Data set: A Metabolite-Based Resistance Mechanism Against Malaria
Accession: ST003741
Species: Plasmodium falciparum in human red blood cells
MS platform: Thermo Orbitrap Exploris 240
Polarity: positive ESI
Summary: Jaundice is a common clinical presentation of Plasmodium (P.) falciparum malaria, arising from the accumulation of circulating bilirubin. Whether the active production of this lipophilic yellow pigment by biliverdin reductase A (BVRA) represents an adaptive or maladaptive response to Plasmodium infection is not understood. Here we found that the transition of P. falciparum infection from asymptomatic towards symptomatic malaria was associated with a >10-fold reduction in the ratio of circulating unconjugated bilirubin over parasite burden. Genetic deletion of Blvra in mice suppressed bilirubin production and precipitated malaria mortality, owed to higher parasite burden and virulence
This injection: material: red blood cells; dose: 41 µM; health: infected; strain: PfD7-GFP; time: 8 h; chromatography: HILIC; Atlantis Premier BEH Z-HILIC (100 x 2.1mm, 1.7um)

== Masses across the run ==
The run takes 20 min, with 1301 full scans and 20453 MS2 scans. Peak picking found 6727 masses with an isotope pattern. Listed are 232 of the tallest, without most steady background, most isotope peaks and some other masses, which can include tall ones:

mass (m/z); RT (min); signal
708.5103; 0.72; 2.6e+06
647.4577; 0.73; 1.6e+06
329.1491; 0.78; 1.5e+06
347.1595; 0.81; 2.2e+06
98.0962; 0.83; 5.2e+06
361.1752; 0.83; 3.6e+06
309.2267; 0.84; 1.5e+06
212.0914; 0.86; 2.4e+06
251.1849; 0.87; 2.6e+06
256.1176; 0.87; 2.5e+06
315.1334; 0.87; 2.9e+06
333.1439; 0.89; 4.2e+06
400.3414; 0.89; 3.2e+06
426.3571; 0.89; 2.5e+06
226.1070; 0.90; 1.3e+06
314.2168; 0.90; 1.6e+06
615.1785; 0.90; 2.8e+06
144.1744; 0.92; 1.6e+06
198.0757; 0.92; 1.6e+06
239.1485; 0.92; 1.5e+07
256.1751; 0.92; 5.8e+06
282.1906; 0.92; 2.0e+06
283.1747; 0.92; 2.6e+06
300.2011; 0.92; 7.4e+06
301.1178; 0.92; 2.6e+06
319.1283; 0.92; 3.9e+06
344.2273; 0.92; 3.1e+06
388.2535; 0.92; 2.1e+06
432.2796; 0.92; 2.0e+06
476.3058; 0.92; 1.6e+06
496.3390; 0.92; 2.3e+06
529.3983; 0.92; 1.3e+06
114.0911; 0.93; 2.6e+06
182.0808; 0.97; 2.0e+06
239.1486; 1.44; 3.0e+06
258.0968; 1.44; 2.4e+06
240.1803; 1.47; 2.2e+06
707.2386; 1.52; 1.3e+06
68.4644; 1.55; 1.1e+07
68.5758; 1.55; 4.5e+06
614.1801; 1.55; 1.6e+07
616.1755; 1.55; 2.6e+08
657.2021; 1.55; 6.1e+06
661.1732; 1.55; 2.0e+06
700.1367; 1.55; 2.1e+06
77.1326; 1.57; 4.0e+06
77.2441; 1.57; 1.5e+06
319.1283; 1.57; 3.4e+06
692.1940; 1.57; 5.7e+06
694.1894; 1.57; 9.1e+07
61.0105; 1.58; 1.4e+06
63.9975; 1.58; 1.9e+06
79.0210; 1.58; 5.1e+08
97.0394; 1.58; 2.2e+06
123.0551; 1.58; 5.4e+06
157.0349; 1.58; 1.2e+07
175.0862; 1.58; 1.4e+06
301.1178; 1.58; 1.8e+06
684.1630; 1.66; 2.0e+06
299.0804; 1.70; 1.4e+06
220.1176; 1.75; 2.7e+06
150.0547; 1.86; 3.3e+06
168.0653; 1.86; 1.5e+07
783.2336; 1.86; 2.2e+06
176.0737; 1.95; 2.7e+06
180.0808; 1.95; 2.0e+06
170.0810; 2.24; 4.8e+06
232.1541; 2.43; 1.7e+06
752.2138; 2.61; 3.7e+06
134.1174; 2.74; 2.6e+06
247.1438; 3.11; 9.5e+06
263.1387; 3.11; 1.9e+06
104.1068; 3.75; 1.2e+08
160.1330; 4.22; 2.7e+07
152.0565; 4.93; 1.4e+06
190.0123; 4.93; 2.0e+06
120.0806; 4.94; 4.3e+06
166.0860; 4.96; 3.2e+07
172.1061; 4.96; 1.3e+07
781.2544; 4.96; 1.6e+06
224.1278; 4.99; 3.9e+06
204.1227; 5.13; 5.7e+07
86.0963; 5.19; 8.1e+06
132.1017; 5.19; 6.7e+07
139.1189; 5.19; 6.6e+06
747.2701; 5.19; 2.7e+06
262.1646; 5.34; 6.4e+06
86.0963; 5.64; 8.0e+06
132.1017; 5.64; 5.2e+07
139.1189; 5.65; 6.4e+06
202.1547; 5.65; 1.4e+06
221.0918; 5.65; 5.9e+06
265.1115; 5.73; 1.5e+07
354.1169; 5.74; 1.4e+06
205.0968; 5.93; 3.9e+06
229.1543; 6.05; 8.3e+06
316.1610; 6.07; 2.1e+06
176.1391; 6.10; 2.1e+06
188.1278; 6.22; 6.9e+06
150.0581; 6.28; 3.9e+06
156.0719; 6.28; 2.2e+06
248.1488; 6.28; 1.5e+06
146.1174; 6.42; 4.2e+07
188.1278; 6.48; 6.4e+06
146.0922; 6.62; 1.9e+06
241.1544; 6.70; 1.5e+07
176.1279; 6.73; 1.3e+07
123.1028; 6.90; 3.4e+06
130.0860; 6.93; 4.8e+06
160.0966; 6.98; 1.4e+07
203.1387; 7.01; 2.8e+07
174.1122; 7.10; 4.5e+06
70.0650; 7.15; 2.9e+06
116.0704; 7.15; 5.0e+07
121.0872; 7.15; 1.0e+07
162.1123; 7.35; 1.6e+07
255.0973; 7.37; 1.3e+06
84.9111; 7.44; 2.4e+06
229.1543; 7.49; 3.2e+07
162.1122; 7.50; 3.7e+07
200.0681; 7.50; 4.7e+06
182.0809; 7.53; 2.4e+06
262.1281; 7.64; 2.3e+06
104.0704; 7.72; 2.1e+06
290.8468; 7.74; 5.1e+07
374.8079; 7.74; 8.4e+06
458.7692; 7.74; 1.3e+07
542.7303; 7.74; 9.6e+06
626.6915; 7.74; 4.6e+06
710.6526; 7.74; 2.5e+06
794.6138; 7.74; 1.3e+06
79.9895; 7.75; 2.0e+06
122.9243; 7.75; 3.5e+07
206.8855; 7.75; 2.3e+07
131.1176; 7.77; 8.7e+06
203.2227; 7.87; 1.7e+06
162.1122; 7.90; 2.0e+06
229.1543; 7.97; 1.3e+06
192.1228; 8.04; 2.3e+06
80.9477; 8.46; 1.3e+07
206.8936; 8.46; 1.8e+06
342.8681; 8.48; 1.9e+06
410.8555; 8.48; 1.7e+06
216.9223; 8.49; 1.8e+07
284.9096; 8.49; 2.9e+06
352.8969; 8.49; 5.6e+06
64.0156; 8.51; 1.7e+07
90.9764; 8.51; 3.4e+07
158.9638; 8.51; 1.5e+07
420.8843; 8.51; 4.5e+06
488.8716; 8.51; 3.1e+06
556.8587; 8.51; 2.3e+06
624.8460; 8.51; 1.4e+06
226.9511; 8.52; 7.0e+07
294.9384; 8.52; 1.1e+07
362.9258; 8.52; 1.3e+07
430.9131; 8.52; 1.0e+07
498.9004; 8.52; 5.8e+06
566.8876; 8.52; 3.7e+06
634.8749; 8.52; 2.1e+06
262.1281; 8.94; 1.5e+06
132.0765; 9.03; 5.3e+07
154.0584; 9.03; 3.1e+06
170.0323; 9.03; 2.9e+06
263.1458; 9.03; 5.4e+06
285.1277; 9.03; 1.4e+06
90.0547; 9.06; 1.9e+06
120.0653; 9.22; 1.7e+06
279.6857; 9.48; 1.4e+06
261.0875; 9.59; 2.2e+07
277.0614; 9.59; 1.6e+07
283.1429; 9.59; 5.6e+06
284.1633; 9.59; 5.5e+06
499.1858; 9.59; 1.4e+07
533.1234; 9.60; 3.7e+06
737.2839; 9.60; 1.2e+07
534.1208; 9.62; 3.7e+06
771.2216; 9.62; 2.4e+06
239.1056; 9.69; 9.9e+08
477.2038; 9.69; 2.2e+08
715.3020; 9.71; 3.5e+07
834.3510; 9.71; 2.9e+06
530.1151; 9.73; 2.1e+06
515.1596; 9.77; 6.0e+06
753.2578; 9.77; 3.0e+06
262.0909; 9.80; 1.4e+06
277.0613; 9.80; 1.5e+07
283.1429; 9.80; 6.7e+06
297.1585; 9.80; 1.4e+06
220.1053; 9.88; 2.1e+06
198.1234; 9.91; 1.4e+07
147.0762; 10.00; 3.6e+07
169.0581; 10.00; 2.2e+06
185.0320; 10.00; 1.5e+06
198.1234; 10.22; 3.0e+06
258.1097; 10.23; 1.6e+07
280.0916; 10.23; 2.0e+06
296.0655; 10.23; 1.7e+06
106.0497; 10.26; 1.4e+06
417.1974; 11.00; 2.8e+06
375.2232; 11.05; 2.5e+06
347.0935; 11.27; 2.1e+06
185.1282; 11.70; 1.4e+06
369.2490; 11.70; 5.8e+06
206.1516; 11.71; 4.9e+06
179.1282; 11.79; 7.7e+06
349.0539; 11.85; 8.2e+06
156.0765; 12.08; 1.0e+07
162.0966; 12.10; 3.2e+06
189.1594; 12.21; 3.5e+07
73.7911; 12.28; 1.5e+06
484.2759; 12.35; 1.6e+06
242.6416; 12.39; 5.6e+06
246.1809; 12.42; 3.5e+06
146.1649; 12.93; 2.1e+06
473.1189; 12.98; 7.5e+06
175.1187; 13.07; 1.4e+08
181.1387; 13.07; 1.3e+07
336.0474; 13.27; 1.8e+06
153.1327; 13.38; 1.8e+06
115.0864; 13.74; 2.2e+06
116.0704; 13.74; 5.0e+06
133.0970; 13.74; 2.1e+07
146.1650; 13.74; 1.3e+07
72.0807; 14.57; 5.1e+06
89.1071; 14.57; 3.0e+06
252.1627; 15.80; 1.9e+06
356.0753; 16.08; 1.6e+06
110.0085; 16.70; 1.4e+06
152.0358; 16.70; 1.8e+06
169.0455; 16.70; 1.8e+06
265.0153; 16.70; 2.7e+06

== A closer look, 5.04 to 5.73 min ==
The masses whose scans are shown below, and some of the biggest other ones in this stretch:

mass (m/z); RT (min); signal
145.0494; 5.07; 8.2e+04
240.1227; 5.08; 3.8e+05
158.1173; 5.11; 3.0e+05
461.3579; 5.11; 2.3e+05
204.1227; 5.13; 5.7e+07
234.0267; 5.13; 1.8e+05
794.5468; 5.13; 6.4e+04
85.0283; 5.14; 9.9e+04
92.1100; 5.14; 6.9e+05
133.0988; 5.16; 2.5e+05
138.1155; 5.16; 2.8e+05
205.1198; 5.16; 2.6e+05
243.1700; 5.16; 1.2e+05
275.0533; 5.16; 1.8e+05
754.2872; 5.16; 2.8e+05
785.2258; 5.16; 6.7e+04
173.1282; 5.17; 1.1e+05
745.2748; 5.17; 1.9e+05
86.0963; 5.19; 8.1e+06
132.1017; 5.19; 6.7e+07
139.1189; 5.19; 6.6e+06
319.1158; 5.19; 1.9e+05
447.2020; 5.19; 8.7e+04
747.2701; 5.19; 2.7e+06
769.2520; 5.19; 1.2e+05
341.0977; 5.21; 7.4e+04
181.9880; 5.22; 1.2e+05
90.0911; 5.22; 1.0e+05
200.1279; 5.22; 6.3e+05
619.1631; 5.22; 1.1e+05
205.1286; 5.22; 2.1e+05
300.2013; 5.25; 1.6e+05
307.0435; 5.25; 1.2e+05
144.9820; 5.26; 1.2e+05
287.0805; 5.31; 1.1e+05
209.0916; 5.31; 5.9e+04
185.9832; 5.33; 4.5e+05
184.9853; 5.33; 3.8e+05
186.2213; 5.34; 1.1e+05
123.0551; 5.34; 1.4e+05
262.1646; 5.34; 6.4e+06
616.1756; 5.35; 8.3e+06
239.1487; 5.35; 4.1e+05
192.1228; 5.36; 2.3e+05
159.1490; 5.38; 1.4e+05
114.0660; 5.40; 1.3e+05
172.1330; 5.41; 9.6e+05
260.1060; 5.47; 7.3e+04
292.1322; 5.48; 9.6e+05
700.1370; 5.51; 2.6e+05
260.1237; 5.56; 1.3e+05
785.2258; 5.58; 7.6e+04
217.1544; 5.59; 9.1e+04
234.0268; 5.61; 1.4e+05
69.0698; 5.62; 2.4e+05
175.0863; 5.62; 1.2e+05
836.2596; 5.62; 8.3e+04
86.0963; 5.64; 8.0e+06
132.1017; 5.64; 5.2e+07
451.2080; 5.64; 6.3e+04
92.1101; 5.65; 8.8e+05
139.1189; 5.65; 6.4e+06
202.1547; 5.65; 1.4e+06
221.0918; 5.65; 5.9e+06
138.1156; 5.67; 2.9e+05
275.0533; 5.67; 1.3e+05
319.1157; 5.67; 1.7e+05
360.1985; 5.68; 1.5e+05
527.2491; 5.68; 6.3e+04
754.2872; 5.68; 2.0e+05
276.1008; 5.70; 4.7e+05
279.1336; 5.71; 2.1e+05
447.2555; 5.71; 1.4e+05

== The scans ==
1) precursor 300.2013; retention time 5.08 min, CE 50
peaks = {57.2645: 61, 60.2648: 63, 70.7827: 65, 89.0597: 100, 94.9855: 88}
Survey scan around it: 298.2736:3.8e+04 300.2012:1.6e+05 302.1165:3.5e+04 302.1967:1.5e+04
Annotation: Best ion formula, uncertain: C12H30NO7+. This ion alone may not settle the call. Some main peaks are unassigned, so the spectrum may be mixed.

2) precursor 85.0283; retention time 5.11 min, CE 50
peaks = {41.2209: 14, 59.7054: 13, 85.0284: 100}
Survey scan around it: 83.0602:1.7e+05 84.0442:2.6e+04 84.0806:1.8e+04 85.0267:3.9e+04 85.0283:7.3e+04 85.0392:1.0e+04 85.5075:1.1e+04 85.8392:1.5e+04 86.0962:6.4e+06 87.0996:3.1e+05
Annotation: Best ion formula, uncertain: C4H5O2+. A better scan would help confirm this.

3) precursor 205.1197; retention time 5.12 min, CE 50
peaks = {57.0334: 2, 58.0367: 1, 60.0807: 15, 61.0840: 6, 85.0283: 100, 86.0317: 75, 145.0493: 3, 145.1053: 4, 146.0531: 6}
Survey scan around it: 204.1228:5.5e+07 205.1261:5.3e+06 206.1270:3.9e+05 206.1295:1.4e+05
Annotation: Not annotated. The spectrum may be mixed.

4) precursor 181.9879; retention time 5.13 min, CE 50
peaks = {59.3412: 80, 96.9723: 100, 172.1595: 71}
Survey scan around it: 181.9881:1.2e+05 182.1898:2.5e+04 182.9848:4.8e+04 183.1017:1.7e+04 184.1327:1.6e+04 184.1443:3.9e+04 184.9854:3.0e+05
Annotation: Likely inorganic or metal-containing ion. A better scan would help confirm this. (p = 0.78)

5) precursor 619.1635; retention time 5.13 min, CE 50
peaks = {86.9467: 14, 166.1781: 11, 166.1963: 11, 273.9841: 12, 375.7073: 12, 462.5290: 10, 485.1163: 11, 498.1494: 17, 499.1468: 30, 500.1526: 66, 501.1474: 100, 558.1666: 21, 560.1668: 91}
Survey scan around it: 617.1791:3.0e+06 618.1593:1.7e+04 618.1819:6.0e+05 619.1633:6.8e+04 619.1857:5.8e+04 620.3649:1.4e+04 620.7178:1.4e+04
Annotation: Best ion formula, uncertain: C27H32NaO15+. A better scan would help confirm this.

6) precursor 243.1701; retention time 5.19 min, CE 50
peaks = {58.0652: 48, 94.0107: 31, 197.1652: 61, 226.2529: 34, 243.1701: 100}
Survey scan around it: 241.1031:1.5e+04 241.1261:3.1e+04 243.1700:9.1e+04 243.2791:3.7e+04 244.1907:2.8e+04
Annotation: Ion formula C12H23N2O3+; adduct and structure open. (p = 0.92).
Annotated peaks:
  243.1701 = precursor
  197.1652 = C11H21N2O+ (loss of CH2O2)
  58.0652 = C3H8N+

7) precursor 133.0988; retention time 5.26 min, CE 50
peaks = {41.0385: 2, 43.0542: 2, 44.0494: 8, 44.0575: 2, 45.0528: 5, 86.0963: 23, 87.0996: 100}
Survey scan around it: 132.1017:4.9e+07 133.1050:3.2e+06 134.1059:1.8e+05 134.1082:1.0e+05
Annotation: Unknown. The spectrum may be mixed.

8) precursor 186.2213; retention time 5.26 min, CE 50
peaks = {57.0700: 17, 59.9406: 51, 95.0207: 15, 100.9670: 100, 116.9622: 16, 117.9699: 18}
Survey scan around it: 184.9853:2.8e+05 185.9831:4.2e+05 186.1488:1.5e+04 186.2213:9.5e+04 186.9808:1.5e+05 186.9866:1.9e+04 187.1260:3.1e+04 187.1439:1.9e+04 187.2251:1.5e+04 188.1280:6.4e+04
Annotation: Best ion formula, uncertain: C12H28N+. A better scan would help confirm this. Some main peaks are unassigned, so the spectrum may be mixed. The spectrum may be mixed.

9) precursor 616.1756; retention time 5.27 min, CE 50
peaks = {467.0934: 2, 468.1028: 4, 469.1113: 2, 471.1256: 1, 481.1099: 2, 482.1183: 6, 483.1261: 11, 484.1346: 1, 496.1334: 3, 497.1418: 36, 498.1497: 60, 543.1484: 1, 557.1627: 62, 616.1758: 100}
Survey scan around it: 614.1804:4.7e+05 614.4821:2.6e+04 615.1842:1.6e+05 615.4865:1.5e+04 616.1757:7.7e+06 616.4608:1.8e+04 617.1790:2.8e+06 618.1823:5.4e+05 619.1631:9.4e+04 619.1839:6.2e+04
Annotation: Formula candidates: C24H36NNaO14P+ 0.36.

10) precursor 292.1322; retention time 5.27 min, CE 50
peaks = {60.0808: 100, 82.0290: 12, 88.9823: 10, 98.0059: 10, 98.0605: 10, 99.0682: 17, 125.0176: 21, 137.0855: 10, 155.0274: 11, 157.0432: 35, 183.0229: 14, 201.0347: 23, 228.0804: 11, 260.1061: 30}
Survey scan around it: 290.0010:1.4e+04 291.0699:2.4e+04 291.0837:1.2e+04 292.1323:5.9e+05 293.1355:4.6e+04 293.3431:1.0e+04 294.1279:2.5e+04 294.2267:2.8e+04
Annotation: Neutral losses: CH4O to 260.1061. Formula candidates: C11H22N3O4S+ 0.57. Top candidate: [M+H]+ of C11H21N3O4S. If C11H22N3O4S+: fragments: 260.1061 C10H18N3O3S+, 228.0804 C9H14N3O2S+, 157.0432 C6H9N2OS+, 155.0274 C6H7N2OS+, 125.0176 C5H5N2S+, 98.0605 C5H8NO+, 98.0059 C4H4NS+, 82.0290 C4H4NO+, 60.0808 C3H10N+.

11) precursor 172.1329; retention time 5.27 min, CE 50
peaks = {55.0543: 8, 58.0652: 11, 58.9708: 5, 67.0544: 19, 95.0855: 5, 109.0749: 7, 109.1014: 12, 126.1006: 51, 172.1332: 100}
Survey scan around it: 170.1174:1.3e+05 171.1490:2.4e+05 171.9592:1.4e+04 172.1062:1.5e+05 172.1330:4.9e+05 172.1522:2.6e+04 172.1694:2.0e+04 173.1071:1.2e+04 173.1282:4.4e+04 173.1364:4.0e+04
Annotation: Ion formula C9H18NO2+; adduct and structure open.

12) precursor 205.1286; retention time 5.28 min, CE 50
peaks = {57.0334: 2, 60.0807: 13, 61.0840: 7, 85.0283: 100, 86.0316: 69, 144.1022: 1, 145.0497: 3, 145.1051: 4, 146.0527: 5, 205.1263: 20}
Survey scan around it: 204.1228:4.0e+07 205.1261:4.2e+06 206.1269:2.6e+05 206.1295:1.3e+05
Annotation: No confident match or formula.

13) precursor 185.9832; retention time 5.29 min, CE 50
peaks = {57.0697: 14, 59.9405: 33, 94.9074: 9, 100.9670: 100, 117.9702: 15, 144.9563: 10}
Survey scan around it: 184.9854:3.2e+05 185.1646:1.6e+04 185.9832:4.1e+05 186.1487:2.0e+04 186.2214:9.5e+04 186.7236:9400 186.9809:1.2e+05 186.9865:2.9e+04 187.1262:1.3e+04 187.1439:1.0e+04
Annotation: Likely inorganic or metal-containing ion. (p = 0.80)

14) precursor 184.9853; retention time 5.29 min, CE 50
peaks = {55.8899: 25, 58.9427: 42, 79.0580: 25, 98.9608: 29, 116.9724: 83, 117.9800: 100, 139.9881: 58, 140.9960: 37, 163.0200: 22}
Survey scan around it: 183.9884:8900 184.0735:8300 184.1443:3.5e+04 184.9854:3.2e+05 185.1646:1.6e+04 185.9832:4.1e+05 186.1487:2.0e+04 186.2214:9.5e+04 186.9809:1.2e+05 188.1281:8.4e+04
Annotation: Likely inorganic or metal-containing ion. (p = 0.80)

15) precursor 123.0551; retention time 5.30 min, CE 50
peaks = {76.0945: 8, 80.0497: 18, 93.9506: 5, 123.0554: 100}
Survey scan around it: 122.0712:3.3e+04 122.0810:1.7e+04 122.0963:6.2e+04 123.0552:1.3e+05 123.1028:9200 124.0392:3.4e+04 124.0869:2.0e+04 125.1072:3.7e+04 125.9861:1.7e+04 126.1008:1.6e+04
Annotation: C6H7N2O+; most likely C6H6N2O as [M+H]+. No structure assigned. (p = 0.87).
Annotated peaks:
  123.0554 = precursor
  80.0497 = C5H6N+ (loss of HNCO)
Chance of each structure for C6H6N2O [M+H]+:
  Nicotinamide, NC(=O)c1cccnc1: 43%
  Isonicotinamide, NC(=O)c1ccncc1: 9%
  4H-pyrrolo[1,2-e][1,2,5]oxadiazine, C1=NOc2cccn2C1: 8%
  not listed: 40%

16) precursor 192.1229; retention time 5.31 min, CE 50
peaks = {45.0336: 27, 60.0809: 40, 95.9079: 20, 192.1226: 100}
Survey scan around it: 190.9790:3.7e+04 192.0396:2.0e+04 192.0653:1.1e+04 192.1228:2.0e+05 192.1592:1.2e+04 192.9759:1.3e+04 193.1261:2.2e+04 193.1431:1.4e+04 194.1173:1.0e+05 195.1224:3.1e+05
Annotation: Best ion formula, uncertain: C8H18NO4+. (p = 0.87).
Annotated peaks:
  192.1226 = precursor
  60.0809 = C3H10N+
  45.0336 = C2H5O+

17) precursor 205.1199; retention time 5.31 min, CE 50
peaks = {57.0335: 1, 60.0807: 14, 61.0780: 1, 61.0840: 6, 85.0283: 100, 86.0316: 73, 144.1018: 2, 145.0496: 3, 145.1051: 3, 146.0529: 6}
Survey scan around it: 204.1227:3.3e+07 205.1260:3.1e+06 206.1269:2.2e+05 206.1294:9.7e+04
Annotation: Unknown. The spectrum may be mixed.

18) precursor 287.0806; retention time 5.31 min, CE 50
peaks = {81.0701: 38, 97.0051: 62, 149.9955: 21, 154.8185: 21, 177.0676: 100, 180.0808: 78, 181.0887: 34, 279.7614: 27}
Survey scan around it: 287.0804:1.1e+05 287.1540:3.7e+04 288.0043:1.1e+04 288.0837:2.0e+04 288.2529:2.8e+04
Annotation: Tentatively CCC1(COP(C)(=O)OC)COP(C)(=O)OC1 (C9H20O6P2, [M+H]+). A better scan would help confirm this. (p = 0.66).
Annotated peaks:
  177.0676 = C7H14O3P+
  97.0051 = CH6O3P+
  81.0701 = C6H9+
Chance of each structure for C9H20O6P2 [M+H]+:
  CCC1(COP(C)(=O)OC)COP(C)(=O)OC1: 66%
  not listed: 34%

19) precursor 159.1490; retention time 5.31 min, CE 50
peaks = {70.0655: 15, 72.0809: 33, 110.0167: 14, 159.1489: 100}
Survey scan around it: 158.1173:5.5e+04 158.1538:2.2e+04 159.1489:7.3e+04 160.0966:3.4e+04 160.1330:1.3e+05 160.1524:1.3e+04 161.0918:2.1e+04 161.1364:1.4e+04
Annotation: C8H19N2O+; most likely C8H18N2O as [M+H]+. No structure assigned. (p = 0.81).
Annotated peaks:
  159.1489 = precursor
  72.0809 = C4H10N+ (loss of C4H9NO)
  70.0655 = C4H8N+ (loss of C4H11NO)
Chance of each structure for C8H18N2O [M+H]+:
  (3,4,5-trimethylmorpholin-2-yl)methanamine, CC1COC(CN)C(C)N1C: 8%
  N,N-dimethyl-2-pyrrolidin-3-yloxyethanamine, CN(C)CCOC1CCNC1: 3%
  not listed: 89%

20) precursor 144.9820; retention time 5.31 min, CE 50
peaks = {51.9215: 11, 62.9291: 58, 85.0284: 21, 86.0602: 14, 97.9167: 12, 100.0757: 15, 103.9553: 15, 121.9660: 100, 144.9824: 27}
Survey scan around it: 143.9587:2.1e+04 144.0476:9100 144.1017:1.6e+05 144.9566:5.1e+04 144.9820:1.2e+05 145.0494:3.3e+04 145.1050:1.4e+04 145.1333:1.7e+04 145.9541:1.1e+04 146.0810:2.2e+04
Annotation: Likely inorganic or metal-containing ion. A better scan would help confirm this. (p = 0.78) The spectrum may be mixed.

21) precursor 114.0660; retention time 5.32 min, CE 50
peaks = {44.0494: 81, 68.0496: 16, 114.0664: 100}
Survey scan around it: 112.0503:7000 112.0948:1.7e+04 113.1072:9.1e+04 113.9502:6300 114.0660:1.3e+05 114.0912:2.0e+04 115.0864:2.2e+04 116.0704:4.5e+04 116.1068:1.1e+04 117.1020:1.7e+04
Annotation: C4H8N3O+; most likely C4H7N3O as [M+H]+. No structure assigned. (p = 0.88).
Annotated peaks:
  114.0664 = precursor
  44.0494 = C2H6N+ (loss of C2H2N2O)
Chance of each structure for C4H7N3O [M+H]+:
  Creatinine, CN1CC(=O)NC1=N: 41%
  not listed: 59%

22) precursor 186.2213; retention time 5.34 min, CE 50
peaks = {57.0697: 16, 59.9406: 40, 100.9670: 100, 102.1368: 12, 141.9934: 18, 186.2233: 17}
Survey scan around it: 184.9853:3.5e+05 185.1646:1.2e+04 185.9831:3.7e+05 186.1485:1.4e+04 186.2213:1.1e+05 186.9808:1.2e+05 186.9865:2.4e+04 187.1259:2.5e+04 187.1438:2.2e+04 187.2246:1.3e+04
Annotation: Best ion formula, uncertain: C12H28N+. Some main peaks are unassigned, so the spectrum may be mixed. The spectrum may be mixed.

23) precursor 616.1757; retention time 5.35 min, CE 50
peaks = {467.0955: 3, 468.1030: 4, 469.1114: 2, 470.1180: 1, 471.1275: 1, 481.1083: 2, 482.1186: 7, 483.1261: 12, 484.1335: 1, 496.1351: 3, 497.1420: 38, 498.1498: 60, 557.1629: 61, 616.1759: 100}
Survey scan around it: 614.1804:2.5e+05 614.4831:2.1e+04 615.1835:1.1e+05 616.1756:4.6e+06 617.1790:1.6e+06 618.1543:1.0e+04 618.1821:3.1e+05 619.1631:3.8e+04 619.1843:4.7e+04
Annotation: Formula candidates: C24H36NNaO14P+ 0.31.

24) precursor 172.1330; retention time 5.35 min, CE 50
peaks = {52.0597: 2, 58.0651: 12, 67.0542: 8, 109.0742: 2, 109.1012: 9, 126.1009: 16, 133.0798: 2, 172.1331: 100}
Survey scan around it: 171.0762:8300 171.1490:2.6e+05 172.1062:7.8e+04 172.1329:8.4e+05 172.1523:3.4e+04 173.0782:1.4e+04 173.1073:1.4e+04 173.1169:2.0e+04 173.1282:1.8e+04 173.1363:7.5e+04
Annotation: Ion formula C9H18NO2+; adduct and structure open. (p = 1.00).
Annotated peaks:
  172.1331 = precursor
  109.1012 = C8H13+ (loss of CH5NO2)
  67.0542 = C5H7+
  58.0651 = C3H8N+

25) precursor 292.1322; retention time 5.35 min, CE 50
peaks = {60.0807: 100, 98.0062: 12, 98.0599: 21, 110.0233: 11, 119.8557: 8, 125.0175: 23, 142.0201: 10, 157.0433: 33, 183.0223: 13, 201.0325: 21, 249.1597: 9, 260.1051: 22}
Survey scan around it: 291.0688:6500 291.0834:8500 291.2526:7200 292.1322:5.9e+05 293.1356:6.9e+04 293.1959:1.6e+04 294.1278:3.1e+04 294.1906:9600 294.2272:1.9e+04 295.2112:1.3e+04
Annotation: Neutral losses: CH4O to 260.1051. Formula candidates: C11H22N3O4S+ 0.25.

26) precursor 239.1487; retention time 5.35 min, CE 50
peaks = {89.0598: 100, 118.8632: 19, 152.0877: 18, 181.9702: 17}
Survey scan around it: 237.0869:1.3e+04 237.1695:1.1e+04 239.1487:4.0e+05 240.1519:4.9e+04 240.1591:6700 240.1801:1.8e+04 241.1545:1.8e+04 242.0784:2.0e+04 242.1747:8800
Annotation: Tentatively pentaethylene glycol, OCCOCCOCCOCCOCCO (C10H22O6, [M+H]+). (p = 0.52).
Annotated peaks:
  89.0598 = C4H9O2+
Chance of each structure for C10H22O6 [M+H]+:
  pentaethylene glycol, OCCOCCOCCOCCOCCO: 52%
  not listed: 48%

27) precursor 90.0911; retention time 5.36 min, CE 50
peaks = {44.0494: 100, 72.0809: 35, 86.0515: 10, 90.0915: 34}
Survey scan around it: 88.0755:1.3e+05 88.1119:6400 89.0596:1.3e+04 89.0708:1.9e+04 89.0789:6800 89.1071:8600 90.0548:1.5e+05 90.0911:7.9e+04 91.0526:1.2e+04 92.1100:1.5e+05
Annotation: C4H12NO+; most likely C4H11NO as [M+H]+. No structure assigned. (p = 0.86) The spectrum may be mixed.
Annotated peaks:
  90.0915 = precursor
  72.0809 = C4H10N+ (loss of H2O)
  44.0494 = C2H6N+ (loss of C2H6O)
Chance of each structure for C4H11NO [M+H]+:
  Dimethylethanolamine, CN(C)CCO: 41%
  2-(ethylamino)ethanol, CCNCCO: 9%
  not listed: 50%

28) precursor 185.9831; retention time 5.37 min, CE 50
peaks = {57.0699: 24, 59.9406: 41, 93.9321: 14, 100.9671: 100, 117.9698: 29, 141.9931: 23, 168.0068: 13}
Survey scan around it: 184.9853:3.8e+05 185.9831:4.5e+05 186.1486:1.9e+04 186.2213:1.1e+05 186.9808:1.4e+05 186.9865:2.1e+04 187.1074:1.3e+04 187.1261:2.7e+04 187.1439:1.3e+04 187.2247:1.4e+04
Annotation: Likely inorganic or metal-containing ion. (p = 0.80)

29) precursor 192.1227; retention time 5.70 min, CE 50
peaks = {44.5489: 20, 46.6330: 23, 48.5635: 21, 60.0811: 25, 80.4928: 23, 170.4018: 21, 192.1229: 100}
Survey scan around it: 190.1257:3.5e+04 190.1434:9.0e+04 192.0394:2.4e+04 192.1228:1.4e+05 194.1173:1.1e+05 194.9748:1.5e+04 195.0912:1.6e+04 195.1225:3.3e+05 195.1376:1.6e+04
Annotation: Ion formula C8H18NO4+; adduct and structure open. A better scan would help confirm this.

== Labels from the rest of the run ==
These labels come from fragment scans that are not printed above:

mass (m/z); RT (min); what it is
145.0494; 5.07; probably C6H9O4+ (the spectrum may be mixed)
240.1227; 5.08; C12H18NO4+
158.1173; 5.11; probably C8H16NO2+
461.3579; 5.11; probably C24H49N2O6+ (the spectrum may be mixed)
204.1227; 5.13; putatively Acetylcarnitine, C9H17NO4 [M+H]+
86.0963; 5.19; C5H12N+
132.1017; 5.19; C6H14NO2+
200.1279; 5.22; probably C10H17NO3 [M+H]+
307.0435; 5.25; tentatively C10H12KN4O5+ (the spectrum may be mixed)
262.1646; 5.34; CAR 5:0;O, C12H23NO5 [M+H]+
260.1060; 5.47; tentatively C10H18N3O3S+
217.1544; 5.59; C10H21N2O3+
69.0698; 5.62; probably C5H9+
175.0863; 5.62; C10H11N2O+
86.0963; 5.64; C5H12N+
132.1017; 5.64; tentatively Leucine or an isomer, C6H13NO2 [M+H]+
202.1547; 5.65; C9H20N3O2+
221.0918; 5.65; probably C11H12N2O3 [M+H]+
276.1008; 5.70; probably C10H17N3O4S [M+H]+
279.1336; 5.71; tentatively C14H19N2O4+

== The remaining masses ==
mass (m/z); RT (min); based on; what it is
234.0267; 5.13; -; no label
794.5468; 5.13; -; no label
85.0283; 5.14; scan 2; tentatively C4H5O2+
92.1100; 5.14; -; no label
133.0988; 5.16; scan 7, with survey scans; probably an isotope peak of 132.1017
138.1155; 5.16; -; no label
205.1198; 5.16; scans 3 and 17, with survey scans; probably an isotope peak of 204.1227
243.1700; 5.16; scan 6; C12H23N2O3+
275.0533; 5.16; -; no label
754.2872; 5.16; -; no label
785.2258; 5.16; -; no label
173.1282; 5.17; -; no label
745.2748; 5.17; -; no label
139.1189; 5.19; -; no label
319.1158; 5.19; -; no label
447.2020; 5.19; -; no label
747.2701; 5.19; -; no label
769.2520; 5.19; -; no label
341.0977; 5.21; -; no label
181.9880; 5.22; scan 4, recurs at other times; probably an inorganic or metal-containing ion (perhaps background, or a peak's tail)
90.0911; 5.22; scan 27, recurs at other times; probably C4H11NO [M+H]+ (the spectrum may be mixed) (perhaps background, or a peak's tail)
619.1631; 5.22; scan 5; tentatively C27H32NaO15+
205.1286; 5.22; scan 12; no label
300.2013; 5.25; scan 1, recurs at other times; tentatively C12H30NO7+ (the spectrum may be mixed) (perhaps background, or a peak's tail)
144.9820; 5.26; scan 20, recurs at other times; probably an inorganic or metal-containing ion (perhaps background, or a peak's tail)
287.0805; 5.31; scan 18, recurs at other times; tentatively CCC1(COP(C)(=O)OC)COP(C)(=O)OC1, C9H20O6P2 [M+H]+, usually a lab contaminant (perhaps background, or a peak's tail)
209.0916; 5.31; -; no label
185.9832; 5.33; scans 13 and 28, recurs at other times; probably an inorganic or metal-containing ion (perhaps background, or a peak's tail)
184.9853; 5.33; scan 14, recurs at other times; probably an inorganic or metal-containing ion (perhaps background, or a peak's tail)
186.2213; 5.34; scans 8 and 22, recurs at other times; tentatively C12H28N+ (the spectrum may be mixed) (perhaps background, or a peak's tail)
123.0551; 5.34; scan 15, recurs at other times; probably C6H6N2O [M+H]+ (perhaps background, or a peak's tail)
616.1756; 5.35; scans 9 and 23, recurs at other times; no label (perhaps background, or a peak's tail)
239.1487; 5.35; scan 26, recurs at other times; tentatively pentaethylene glycol, C10H22O6 [M+H]+, usually a lab contaminant (perhaps background, or a peak's tail)
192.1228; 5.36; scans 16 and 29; tentatively C8H18NO4+
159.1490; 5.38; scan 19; probably C8H18N2O [M+H]+
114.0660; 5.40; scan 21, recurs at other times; probably C4H7N3O [M+H]+ (perhaps background, or a peak's tail)
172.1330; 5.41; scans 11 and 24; probably C9H18NO2+
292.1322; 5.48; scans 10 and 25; no label
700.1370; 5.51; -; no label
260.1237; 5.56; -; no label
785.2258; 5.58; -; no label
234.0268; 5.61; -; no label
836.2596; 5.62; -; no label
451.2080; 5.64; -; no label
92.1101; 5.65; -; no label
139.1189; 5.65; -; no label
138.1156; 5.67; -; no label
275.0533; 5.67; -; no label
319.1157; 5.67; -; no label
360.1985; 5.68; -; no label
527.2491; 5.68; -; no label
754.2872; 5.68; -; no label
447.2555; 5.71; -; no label